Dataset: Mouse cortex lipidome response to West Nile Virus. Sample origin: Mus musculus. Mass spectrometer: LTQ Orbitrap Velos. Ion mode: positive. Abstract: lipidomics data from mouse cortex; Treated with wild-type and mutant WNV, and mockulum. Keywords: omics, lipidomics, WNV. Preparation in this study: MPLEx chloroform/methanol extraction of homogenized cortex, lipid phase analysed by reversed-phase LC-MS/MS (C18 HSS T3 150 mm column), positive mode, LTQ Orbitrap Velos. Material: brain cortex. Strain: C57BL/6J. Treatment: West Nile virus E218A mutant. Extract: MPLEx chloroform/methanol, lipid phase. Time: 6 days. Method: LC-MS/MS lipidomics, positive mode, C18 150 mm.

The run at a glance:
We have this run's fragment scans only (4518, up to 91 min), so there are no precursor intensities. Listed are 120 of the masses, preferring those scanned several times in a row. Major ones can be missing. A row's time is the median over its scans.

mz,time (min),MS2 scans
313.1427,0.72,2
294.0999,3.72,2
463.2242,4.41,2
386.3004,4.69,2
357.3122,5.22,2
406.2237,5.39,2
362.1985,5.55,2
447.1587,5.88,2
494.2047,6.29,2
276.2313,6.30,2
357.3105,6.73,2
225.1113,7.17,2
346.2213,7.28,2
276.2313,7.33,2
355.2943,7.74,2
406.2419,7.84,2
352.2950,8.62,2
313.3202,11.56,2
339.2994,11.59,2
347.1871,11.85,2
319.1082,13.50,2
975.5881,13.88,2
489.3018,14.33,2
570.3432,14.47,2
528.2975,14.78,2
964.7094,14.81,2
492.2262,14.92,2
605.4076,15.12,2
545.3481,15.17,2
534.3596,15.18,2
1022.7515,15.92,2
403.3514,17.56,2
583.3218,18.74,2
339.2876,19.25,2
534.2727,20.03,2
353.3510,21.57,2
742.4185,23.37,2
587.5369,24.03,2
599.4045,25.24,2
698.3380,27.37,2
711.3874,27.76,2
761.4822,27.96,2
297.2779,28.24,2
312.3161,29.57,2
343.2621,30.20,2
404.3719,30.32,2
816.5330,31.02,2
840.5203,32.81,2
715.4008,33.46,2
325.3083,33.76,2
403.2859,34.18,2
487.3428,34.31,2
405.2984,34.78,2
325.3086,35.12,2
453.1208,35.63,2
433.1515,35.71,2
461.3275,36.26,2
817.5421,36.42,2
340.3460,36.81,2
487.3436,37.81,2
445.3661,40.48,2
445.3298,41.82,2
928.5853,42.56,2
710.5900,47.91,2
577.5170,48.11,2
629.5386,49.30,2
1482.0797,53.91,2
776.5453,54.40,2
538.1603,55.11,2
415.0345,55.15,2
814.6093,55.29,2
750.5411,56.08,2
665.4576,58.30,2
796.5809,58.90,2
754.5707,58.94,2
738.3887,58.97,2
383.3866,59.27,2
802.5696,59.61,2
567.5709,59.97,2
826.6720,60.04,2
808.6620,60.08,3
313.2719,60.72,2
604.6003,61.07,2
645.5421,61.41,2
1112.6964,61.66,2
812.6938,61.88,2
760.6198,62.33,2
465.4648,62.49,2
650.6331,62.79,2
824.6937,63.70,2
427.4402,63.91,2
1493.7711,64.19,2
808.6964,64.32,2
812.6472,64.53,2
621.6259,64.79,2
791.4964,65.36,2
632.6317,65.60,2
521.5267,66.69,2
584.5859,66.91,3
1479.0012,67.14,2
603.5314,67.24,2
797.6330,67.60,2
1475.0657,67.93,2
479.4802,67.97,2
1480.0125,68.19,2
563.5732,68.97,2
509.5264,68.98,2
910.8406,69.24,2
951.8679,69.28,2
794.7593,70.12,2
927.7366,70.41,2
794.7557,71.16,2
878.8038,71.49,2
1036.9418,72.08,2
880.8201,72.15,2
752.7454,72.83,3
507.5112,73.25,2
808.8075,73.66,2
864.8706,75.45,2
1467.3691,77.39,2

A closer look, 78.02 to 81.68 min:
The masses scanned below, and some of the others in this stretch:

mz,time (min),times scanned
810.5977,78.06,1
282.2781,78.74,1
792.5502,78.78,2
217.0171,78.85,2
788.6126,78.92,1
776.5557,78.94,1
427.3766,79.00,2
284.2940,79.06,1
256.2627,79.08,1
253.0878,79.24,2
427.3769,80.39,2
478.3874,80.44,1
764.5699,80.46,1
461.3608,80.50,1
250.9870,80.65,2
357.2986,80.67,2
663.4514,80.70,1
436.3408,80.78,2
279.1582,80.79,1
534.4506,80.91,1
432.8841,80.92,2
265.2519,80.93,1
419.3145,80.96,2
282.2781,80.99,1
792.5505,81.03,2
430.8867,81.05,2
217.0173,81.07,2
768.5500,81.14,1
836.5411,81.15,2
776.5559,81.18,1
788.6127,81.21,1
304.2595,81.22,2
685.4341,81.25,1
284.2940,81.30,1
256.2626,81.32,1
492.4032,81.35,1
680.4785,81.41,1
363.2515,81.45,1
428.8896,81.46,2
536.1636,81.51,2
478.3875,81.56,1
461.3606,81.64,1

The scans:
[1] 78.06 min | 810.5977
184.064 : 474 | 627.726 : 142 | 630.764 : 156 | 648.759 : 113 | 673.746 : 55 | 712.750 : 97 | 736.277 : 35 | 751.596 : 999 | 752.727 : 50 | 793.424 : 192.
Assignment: The ion is C46H85NO8P+. Confidence 0.90. Likely class: Glycerophospholipids.
Annotated peaks:
751.596: C45H84O6P+ (CHNO2 lost)

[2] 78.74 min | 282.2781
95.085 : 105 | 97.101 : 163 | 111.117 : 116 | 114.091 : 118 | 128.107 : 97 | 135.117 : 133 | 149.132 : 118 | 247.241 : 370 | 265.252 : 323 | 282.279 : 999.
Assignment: Tentatively the lipid FA 18:1 amide (C18H35NO, [M+H]+). Confidence 0.53.
Annotated peaks:
95.085: C7H11+
97.101: C7H13+
111.117: C8H15+
114.091: C6H12NO+
128.107: C7H14NO+
135.117: C10H15+
149.132: C11H17+
247.241: C18H31+ (H2O + NH3 lost)
265.252: C18H33O+ (NH3 lost)
282.279: C18H36NO+ precursor

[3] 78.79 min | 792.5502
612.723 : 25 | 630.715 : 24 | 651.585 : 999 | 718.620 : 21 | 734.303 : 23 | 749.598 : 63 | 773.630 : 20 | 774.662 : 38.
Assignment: The ion is C45H79NO8P+. Confidence 0.97. Likely class: Glycerophospholipids. This scan alone may not settle the call.

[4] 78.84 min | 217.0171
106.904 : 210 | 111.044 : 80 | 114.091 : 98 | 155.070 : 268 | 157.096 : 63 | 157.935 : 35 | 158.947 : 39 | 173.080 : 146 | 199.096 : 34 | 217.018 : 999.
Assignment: By mass alone: 111.044 C6H7O2+.

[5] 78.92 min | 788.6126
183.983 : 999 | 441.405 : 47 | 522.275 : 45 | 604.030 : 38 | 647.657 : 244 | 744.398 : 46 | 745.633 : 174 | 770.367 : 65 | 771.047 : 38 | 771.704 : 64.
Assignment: Ion formula probably C44H87NO8P+.

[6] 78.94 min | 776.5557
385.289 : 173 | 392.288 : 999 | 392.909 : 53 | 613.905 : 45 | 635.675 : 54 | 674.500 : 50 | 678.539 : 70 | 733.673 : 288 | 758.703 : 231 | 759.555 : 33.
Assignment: Ion formula probably C45H79NO7P+.

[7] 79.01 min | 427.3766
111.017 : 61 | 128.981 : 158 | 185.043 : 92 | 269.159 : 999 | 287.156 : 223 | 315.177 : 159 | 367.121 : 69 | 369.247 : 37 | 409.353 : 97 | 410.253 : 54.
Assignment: The ion is C26H51O4+. This scan alone may not settle the call. Much of the strong signal is not assigned to this ion.

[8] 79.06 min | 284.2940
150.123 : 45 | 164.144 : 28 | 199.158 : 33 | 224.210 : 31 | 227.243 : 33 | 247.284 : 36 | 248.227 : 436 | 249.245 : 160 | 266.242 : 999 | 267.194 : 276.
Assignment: Ion formula probably C18H38NO+.

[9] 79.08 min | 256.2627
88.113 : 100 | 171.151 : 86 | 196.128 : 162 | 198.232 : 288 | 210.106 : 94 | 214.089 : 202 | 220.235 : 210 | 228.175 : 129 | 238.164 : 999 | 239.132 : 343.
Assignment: Ion formula probably C16H34NO+. This scan alone may not settle the call.

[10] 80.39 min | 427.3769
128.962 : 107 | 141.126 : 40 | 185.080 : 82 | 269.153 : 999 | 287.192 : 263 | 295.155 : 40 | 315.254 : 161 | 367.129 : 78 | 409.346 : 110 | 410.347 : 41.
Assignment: The ion is C26H51O4+. This scan alone may not settle the call. Much of the strong signal is not assigned to this ion.

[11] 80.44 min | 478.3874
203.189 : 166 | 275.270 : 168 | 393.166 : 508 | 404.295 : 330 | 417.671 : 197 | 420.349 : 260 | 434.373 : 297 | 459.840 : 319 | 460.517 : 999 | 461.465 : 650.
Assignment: Ion formula probably C29H52NO4+.

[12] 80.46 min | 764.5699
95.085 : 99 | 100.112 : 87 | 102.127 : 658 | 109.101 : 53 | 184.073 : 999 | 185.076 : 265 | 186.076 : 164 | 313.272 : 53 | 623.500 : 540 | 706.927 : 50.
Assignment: By mass alone: 109.101 C8H13+, 102.127 C6H16N+, 100.112 C6H14N+, 95.085 C7H11+.

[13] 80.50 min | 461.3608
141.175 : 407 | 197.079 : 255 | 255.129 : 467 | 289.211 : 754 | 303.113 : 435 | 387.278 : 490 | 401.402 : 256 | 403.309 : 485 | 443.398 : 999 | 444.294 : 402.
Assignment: Ion formula probably C29H49O4+. This scan alone may not settle the call. Much of the strong signal is not assigned to this ion.

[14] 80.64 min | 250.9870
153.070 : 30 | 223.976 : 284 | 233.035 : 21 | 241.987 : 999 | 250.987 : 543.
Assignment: Reads as inorganic or metal-containing ion. Confidence 0.80.

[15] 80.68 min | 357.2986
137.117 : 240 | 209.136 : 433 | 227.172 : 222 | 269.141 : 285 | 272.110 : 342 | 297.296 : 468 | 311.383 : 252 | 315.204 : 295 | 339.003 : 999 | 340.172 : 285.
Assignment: Ion formula probably C21H41O4+. This scan alone may not settle the call. Much of the strong signal is not assigned to this ion.

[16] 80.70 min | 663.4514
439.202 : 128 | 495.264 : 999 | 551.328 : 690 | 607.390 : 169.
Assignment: [M+H]+ of C42H63O4P, probably Tris(2,4-di-tert-butylphenyl)phosphate, CC(C)(C)c1ccc(OP(=O)(Oc2ccc(C(C)(C)C)cc2C(C)(C)C)Oc2ccc(C(C)(C)C)cc2C(C)(C)C)c(C(C)(C)C)c1. Confidence 0.80. Likely class: Organic phosphoric acids and derivatives.
Structure candidates for C42H63O4P [M+H]+, most likely first:
Tris(2,4-di-tert-butylphenyl)phosphate, CC(C)(C)c1ccc(OP(=O)(Oc2ccc(C(C)(C)C)cc2C(C)(C)C)Oc2ccc(C(C)(C)C)cc2C(C)(C)C)c(C(C)(C)C)c1: 0.80
tris(3,5-ditert-butylphenyl) phosphate, CC(C)(C)c1cc(OP(=O)(Oc2cc(C(C)(C)C)cc(C(C)(C)C)c2)Oc2cc(C(C)(C)C)cc(C(C)(C)C)c2)cc(C(C)(C)C)c1: 0.04
something else: 0.16
Annotated peaks:
439.202: C26H32O4P+
495.264: C30H40O4P+
551.328: C34H48O4P+
607.390: C38H56O4P+ (C4H8 lost)

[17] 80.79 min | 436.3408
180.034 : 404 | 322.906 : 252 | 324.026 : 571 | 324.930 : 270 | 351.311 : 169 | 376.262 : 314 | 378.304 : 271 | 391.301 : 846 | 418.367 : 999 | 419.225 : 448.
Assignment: Ion formula probably C26H46NO4+. Much of the strong signal is not assigned to this ion.

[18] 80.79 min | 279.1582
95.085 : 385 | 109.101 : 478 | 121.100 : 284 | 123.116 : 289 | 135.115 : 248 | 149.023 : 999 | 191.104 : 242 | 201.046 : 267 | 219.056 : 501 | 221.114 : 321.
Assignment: C16H23O4+; most likely C16H22O4 as [M+H]+. No structure assigned. Confidence 0.94. Likely class: Benzene and substituted derivatives.
Annotated peaks:
95.085: C7H11+
109.101: C8H13+
121.100: C9H13+
123.116: C9H15+
149.023: C8H5O3+

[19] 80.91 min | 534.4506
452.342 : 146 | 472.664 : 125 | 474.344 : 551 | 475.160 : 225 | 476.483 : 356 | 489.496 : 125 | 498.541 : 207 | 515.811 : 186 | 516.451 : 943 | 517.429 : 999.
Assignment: Ion formula probably C33H60NO4+. This scan alone may not settle the call.

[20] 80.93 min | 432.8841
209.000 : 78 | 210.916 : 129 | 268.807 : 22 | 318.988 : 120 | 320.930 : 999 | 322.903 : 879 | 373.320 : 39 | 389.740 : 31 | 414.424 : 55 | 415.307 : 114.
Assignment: Reads as inorganic or metal-containing ion. Confidence 0.80.

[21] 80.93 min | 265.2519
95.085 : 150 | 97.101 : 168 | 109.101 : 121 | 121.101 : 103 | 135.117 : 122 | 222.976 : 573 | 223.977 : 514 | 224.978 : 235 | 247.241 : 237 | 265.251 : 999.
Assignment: The ion is C18H33O+.

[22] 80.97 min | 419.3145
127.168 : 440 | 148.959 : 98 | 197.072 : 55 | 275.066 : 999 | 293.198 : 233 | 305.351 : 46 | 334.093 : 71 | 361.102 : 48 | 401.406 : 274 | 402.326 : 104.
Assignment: Ion formula probably C26H43O4+. This scan alone may not settle the call. Much of the strong signal is not assigned to this ion.

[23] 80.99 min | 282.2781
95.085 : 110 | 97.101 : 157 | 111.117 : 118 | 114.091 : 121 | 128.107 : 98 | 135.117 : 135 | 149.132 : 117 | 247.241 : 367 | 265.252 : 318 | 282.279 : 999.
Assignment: Tentatively the lipid FA 18:1 amide (C18H35NO, [M+H]+). Confidence 0.51.
Annotated peaks:
95.085: C7H11+
97.101: C7H13+
111.117: C8H15+
114.091: C6H12NO+
128.107: C7H14NO+
135.117: C10H15+
149.132: C11H17+
247.241: C18H31+ (H2O + NH3 lost)
265.252: C18H33O+ (NH3 lost)
282.279: C18H36NO+ precursor

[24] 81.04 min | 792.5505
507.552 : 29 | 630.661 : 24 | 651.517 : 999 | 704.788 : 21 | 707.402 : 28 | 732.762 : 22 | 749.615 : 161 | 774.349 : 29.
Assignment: Ion formula probably C45H79NO8P+.

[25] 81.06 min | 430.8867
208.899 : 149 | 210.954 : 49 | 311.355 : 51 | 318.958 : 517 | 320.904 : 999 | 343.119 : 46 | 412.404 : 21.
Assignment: Reads as inorganic or metal-containing ion. This scan alone may not settle the call. Confidence 0.78.

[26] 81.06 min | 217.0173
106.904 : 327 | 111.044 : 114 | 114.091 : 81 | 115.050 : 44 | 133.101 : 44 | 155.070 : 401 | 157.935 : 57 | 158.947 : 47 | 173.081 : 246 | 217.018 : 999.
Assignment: By mass alone: 111.044 C6H7O2+.

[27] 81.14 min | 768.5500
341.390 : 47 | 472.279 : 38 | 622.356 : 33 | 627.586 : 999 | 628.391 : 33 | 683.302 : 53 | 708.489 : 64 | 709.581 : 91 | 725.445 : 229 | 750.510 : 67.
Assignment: Ion formula probably C43H79NO8P+. Confidence 0.53.

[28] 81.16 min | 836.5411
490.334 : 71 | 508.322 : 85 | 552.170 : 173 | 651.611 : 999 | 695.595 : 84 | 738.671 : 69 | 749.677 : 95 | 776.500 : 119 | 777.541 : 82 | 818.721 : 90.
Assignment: Ion formula probably C46H79NO10P+. This scan alone may not settle the call.

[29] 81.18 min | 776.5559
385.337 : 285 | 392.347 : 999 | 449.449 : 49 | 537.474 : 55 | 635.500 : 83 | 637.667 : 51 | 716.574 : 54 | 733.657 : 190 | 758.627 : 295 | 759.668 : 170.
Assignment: Ion formula probably C45H79NO7P+. This scan alone may not settle the call.

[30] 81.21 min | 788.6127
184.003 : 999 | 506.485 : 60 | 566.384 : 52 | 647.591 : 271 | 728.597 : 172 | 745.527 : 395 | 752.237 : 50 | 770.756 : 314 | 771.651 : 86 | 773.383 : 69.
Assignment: Ion formula probably C44H87NO8P+.

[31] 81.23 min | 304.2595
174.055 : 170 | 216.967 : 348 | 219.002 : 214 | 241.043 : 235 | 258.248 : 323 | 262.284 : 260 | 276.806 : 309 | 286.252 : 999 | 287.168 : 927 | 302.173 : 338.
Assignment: The ion is C18H35NNaO+. This ion alone may not settle the call.

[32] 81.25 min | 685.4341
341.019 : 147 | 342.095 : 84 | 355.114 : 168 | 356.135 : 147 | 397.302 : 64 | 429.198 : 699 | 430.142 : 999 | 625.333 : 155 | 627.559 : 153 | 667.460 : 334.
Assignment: The ion is C42H63NaO4P+. This ion alone may not settle the call.

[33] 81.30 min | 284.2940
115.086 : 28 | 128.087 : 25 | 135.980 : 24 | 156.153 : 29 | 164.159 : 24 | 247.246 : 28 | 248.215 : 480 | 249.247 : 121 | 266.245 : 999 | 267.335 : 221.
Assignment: Ion formula probably C18H38NO+.

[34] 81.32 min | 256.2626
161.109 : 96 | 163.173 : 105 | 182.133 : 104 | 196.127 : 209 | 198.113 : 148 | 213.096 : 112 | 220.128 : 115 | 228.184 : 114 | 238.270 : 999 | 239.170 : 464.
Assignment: Ion formula probably C16H34NO+.

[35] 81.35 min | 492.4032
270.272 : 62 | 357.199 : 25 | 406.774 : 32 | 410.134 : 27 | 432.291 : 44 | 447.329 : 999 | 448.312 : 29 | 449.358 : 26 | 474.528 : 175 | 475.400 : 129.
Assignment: Ion formula probably C30H54NO4+. This scan alone may not settle the call. Much of the strong signal is not assigned to this ion.

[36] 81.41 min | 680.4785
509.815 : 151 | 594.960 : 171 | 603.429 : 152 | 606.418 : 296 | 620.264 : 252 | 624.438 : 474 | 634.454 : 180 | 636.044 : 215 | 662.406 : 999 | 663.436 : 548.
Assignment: Ion formula probably C42H67NO4P+. This ion alone may not settle the call.

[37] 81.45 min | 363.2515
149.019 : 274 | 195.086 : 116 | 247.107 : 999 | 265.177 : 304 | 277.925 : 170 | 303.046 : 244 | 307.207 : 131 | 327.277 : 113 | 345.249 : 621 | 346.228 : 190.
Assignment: Ion formula probably C22H35O4+. Much of the strong signal is not assigned to this ion.

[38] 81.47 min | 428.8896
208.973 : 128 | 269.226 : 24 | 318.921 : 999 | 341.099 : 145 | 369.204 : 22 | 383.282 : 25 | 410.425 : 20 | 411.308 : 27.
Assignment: [M+H]+ of C9H15Cl6O4P, probably Tris(1,3-dichloro-2-propyl) phosphate, O=P(OC(CCl)CCl)(OC(CCl)CCl)OC(CCl)CCl. Confidence 0.75. Likely class: Organic phosphoric acids and derivatives. This scan alone may not settle the call.
Structure candidates for C9H15Cl6O4P [M+H]+, most likely first:
Tris(1,3-dichloro-2-propyl) phosphate, O=P(OC(CCl)CCl)(OC(CCl)CCl)OC(CCl)CCl: 0.75
something else: 0.25

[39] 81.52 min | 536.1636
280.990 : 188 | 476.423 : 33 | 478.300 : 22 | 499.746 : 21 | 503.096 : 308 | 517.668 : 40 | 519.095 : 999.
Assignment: Reads as siloxane background ion. This scan alone may not settle the call. Confidence 0.93.

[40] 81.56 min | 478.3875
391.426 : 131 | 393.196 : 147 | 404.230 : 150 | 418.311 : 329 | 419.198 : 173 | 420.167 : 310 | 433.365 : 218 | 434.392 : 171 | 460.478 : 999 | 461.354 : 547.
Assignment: Ion formula probably C29H52NO4+.

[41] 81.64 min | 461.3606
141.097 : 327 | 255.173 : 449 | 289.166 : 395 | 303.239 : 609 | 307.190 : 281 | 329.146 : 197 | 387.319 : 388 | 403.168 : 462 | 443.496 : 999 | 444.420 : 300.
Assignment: Ion formula probably C29H49O4+. This ion alone may not settle the call.

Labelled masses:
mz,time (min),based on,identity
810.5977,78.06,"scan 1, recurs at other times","C46H85NO8P+ (perhaps background, or a peak's tail)"
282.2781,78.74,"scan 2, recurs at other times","tentatively FA 18:1 amide, C18H35NO [M+H]+, usually a lab contaminant (perhaps background, or a peak's tail)"
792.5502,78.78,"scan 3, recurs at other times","probably C45H79NO8P+ (perhaps background, or a peak's tail)"
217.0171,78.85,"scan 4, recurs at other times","unknown (perhaps background, or a peak's tail)"
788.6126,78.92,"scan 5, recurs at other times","tentatively C44H87NO8P+ (perhaps background, or a peak's tail)"
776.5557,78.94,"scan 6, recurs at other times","tentatively C45H79NO7P+ (perhaps background, or a peak's tail)"
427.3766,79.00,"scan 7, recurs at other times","probably C26H51O4+ (the spectrum may be mixed) (perhaps background, or a peak's tail)"
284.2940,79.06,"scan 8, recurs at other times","tentatively C18H38NO+ (perhaps background, or a peak's tail)"
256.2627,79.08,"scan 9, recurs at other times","tentatively C16H34NO+ (perhaps background, or a peak's tail)"
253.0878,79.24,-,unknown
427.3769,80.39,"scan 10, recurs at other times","probably C26H51O4+ (the spectrum may be mixed) (perhaps background, or a peak's tail)"
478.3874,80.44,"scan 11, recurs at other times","tentatively C29H52NO4+ (perhaps background, or a peak's tail)"
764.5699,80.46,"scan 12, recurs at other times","unknown (perhaps background, or a peak's tail)"
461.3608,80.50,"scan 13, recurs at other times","tentatively C29H49O4+ (the spectrum may be mixed) (perhaps background, or a peak's tail)"
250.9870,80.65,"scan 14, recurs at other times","probably an inorganic or metal-containing ion (perhaps background, or a peak's tail)"
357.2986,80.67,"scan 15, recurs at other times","tentatively C21H41O4+ (the spectrum may be mixed) (perhaps background, or a peak's tail)"
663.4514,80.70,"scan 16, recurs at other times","likely Tris(2,4-di-tert-butylphenyl)phosphate, C42H63O4P [M+H]+, usually a lab contaminant (perhaps background, or a peak's tail)"
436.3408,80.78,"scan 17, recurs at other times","tentatively C26H46NO4+ (the spectrum may be mixed) (perhaps background, or a peak's tail)"
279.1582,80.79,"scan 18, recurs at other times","probably C16H22O4 [M+H]+ (perhaps background, or a peak's tail)"
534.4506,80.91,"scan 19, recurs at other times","tentatively C33H60NO4+ (perhaps background, or a peak's tail)"
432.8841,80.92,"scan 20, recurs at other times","probably an inorganic or metal-containing ion (perhaps background, or a peak's tail)"
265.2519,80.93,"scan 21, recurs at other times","probably C18H33O+ (perhaps background, or a peak's tail)"
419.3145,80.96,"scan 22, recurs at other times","tentatively C26H43O4+ (the spectrum may be mixed) (perhaps background, or a peak's tail)"
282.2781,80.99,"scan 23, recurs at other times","tentatively FA 18:1 amide, C18H35NO [M+H]+, usually a lab contaminant (perhaps background, or a peak's tail)"
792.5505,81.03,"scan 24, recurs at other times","tentatively C45H79NO8P+ (perhaps background, or a peak's tail)"
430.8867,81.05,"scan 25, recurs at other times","probably an inorganic or metal-containing ion (perhaps background, or a peak's tail)"
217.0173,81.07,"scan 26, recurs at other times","unknown (perhaps background, or a peak's tail)"
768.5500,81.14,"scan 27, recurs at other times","tentatively C43H79NO8P+ (perhaps background, or a peak's tail)"
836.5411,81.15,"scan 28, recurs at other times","tentatively C46H79NO10P+ (perhaps background, or a peak's tail)"
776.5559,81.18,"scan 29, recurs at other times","tentatively C45H79NO7P+ (perhaps background, or a peak's tail)"
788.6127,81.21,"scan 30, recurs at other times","tentatively C44H87NO8P+ (perhaps background, or a peak's tail)"
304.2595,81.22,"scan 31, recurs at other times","probably C18H35NNaO+ (perhaps background, or a peak's tail)"
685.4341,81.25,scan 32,probably C42H63NaO4P+
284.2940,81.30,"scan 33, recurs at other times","tentatively C18H38NO+ (perhaps background, or a peak's tail)"
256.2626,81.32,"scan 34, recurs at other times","tentatively C16H34NO+ (perhaps background, or a peak's tail)"
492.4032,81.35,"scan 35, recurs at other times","tentatively C30H54NO4+ (the spectrum may be mixed) (perhaps background, or a peak's tail)"
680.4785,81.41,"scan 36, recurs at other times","tentatively C42H67NO4P+ (perhaps background, or a peak's tail)"
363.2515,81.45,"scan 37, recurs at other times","tentatively C22H35O4+ (the spectrum may be mixed) (perhaps background, or a peak's tail)"
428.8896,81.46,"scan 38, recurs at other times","likely Tris(1,3-dichloro-2-propyl) phosphate, C9H15Cl6O4P [M+H]+, usually a lab contaminant (perhaps background, or a peak's tail)"
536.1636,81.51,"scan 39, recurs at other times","probably a siloxane background ion (perhaps background, or a peak's tail)"
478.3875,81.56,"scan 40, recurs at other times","tentatively C29H52NO4+ (perhaps background, or a peak's tail)"
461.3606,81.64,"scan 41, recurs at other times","tentatively C29H49O4+ (perhaps background, or a peak's tail)"